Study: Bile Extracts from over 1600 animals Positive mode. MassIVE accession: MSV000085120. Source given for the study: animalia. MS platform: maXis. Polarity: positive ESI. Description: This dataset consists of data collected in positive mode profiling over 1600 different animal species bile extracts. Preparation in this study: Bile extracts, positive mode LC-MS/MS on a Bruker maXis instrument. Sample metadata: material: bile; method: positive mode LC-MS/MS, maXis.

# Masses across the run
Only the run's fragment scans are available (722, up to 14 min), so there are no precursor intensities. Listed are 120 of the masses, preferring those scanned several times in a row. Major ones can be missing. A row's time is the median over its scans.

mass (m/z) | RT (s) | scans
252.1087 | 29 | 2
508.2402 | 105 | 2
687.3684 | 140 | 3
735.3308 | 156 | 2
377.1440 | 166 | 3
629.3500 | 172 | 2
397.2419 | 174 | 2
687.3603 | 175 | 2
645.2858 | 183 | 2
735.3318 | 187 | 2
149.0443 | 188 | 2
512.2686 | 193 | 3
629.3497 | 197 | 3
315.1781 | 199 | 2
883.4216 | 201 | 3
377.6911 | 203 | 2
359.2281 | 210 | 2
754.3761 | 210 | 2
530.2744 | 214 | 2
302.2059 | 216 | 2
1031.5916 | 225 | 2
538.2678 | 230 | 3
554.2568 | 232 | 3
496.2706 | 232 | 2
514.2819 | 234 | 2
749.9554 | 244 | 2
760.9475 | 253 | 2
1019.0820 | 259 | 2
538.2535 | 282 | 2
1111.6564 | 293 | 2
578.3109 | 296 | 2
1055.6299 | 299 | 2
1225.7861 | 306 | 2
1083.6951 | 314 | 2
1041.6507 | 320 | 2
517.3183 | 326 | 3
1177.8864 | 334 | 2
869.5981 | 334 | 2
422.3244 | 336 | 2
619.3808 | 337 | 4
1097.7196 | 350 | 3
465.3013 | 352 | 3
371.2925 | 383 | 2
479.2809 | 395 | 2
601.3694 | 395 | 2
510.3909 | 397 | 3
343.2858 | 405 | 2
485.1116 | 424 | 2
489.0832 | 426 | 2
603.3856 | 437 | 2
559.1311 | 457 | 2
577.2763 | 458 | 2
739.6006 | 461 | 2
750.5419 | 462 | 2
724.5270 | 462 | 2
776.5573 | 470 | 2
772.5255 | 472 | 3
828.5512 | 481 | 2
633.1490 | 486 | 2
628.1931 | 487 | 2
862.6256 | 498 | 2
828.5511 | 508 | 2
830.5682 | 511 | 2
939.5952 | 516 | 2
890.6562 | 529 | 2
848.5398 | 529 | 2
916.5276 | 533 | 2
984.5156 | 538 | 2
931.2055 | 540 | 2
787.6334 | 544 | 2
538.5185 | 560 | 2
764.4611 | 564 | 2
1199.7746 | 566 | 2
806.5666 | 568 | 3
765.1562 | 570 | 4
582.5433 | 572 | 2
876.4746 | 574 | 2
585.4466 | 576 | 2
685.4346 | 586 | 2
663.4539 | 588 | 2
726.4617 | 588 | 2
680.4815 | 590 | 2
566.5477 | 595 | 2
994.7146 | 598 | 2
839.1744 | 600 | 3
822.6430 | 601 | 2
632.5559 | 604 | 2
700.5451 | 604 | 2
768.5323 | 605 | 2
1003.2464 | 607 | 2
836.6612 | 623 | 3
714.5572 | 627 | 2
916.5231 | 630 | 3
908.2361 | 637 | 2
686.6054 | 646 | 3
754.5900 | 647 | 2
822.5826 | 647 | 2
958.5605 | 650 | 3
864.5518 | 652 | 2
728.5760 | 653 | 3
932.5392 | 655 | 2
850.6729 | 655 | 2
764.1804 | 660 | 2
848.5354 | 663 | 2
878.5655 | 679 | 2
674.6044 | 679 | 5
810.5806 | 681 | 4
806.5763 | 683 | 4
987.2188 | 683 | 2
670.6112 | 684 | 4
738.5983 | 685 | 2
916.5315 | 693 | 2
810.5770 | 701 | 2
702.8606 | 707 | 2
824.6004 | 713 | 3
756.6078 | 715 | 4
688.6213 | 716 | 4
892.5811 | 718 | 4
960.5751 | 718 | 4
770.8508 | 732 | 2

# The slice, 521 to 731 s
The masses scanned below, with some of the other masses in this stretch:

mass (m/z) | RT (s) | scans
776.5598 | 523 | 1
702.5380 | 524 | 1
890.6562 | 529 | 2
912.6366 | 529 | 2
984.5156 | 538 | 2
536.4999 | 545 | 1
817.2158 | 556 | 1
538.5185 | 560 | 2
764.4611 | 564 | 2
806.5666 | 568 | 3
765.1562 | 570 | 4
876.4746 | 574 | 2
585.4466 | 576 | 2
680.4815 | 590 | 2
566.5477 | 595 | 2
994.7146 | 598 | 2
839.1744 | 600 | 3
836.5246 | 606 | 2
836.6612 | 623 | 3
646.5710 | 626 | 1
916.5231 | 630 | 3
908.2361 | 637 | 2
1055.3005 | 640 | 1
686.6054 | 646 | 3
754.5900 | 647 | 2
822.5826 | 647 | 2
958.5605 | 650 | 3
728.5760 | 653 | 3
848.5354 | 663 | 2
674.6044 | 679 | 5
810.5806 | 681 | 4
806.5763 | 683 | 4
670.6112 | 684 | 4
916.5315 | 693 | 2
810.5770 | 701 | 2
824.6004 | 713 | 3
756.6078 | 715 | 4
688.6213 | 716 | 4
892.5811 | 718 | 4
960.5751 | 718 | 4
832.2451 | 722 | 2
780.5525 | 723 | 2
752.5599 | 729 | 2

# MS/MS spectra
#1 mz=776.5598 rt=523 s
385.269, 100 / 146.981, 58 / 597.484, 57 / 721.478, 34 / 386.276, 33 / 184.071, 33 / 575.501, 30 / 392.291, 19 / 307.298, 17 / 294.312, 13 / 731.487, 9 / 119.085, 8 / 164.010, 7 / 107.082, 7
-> The ion is C45H79NO7P+. Class: Glycerophospholipids.
Peaks: m/z 119.085 C9H11+ | m/z 164.010 C4H7NO4P+ | m/z 184.071 C5H15NO4P+ | m/z 294.312 C20H40N+ | m/z 307.298 C21H39O+ | m/z 575.501 C37H67O4+

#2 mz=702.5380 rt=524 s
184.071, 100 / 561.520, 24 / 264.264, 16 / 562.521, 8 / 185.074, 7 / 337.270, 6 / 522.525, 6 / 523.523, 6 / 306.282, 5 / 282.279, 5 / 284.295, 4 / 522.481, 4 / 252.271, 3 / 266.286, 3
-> The ion is C39H77NO7P+. Class: Glycerophospholipids.
Peaks: m/z 184.071 C5H15NO4P+ | m/z 282.279 C18H36NO+ | m/z 284.295 C18H38NO+ | m/z 337.270 C21H37O3+ | m/z 522.525 C34H68NO2+ | m/z 523.523 C38H67+ | m/z 561.520 C37H69O3+

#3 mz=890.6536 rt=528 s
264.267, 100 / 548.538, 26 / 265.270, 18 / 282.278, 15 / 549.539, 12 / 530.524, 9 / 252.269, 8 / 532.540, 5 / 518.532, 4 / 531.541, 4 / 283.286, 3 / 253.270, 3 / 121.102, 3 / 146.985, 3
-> Ion C48H92NO13+, likely [M+H]+ of C48H91NO13; structure open. Class: Sphingolipids.
Peaks: m/z 252.269 C17H34N+ | m/z 264.267 C18H34N+ | m/z 282.278 C18H36NO+ | m/z 518.532 C35H68NO+ | m/z 530.524 C36H68NO+ | m/z 532.540 C36H70NO+ | m/z 548.538 C36H70NO2+

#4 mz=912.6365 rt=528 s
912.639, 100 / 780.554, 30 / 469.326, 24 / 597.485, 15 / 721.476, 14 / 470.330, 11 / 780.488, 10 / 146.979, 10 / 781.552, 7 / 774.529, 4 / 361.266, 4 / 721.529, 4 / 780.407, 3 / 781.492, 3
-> Appears at about the same time as scan 3, and the two masses fit one molecule, C48H91NO13, as [M+H]+ there and [M+Na]+ here. [M+Na]+ of Hex2Cer 36:1;O2, C48H91NO13. Another ion of the same compound would help confirm this.
Peaks: m/z 597.485 C37H66NaO4+ | m/z 721.476 C37H69O13+ | m/z 780.554 C42H79NNaO10+ | m/z 912.639 C48H91NNaO13+ precursor

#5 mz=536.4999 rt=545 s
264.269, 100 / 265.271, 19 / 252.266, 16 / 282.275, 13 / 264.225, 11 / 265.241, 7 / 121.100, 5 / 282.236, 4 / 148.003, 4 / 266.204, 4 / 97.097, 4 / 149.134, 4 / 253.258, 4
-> Fragments are those of a ceramide. Mass fits Cer 18:1;O2/16:1, C34H65NO3, as [M+H]+.
Peaks: m/z 121.100 C9H13+ | m/z 252.266 C17H34N+ | m/z 264.269 C18H34N+

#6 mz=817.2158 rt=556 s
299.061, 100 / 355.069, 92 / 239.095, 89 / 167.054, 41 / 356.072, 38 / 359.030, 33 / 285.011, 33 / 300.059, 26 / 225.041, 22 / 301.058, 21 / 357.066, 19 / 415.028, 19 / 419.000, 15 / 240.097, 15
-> Reads as siloxane background ion.

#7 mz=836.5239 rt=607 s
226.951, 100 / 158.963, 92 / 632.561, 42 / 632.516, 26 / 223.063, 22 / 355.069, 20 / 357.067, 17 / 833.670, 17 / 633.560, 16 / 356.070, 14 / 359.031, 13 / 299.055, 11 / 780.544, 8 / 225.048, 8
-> Tentative composition C38H78NO18+. This spectrum alone may not be enough to confirm it. Some main peaks are unassigned, so the spectrum may be mixed.

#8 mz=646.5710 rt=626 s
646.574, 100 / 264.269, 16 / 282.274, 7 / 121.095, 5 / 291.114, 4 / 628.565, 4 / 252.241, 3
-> Likely the lipid Cer 39:1;O3 (C39H77NO4, [M+Na]+).
Peaks: m/z 264.269 C18H34N+ | m/z 628.565 C39H75NNaO3+ | m/z 646.574 C39H77NNaO4+ precursor

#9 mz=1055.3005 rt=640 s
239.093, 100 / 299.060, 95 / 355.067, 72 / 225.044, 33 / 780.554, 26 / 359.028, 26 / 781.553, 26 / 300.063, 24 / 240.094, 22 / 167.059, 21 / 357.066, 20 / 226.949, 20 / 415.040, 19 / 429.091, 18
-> Reads as siloxane background ion. This scan alone may not settle the call.

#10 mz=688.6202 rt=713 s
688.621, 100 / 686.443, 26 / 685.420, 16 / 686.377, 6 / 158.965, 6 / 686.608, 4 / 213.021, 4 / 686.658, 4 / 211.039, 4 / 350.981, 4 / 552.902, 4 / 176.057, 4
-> Tentative composition C42H83NNaO4+. Another ion of the same compound would help confirm this.

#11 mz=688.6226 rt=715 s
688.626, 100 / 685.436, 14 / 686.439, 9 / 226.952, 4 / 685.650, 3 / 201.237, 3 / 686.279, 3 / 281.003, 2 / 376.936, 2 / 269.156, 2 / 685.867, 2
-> Tentative composition C42H83NNaO4+. Another ion of the same compound would help confirm this.

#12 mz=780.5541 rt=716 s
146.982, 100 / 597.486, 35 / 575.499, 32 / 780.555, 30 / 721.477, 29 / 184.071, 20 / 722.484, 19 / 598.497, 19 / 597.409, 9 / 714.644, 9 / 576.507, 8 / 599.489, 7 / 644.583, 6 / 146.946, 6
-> Tentative composition C44H79NO8P+. Class: Glycerophospholipids.
Peaks: m/z 575.499 C37H67O4+ | m/z 721.477 C41H70O8P+ | m/z 780.555 C44H79NO8P+ precursor

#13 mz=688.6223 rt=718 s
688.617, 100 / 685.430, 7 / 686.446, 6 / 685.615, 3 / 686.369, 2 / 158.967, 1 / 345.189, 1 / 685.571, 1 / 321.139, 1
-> Tentative composition C42H83NNaO4+. Another ion of the same compound would help confirm this.

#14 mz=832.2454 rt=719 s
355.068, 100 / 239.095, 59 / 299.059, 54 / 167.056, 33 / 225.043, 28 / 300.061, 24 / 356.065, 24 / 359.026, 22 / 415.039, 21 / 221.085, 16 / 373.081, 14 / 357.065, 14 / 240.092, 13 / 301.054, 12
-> Reads as siloxane background ion.

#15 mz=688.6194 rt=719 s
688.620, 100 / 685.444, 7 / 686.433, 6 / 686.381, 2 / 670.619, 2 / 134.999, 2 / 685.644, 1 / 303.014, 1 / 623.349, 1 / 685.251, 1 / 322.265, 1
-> Tentative composition C42H83NNaO4+. Another ion of the same compound would help confirm this.

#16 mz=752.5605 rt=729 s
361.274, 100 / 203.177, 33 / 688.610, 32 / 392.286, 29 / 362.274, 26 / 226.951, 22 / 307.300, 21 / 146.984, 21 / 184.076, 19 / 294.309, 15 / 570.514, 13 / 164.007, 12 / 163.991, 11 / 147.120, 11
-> Tentative composition C43H79NO7P+. Class: Glycerophospholipids.
Peaks: m/z 146.984 C4H4O4P+ | m/z 184.076 C12H10NO+ | m/z 203.177 C15H23+ | m/z 307.300 C21H39O+ | m/z 361.274 C23H37O3+

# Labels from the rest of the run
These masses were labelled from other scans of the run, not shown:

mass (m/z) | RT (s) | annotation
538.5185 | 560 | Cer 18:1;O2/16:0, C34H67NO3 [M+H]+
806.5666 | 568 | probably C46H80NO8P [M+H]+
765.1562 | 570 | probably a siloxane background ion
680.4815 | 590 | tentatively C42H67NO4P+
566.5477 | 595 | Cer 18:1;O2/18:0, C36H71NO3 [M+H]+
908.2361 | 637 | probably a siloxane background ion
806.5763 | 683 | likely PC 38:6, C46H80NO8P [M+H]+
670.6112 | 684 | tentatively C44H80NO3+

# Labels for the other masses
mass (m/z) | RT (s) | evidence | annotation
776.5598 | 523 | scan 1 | C45H79NO7P+
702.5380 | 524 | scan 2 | C39H77NO7P+
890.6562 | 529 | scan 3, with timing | probably [M+H]+ of the molecule that gives 912.6366 (likely Hex2Cer 36:1;O2)
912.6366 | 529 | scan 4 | likely Hex2Cer 36:1;O2, C48H91NO13 [M+Na]+
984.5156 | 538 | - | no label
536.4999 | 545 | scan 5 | Cer 18:1;O2/16:1, C34H65NO3 [M+H]+
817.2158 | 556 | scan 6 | probably a siloxane background ion
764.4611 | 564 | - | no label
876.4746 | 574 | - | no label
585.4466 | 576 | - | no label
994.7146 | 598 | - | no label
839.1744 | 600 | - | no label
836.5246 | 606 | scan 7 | tentatively C38H78NO18+ (the spectrum may be mixed)
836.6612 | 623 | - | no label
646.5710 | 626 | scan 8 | likely Cer 39:1;O3, C39H77NO4 [M+Na]+
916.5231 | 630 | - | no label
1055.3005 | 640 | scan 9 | probably a siloxane background ion
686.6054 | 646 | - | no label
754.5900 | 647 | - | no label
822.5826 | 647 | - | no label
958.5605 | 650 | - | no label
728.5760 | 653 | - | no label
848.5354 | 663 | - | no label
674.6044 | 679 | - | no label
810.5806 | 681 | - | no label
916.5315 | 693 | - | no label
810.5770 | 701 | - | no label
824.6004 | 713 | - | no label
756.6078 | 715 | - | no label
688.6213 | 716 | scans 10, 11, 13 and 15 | tentatively C42H83NNaO4+
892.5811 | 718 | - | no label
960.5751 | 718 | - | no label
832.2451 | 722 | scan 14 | probably a siloxane background ion
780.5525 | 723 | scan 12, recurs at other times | tentatively C44H79NO8P+ (perhaps background, or a peak's tail)
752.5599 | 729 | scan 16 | tentatively C43H79NO7P+

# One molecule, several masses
- At 529 s, 2 masses probably come from one molecule, likely Hex2Cer 36:1;O2 (C48H91NO13): 912.6366 [M+Na]+ and 890.6562 [M+H]+.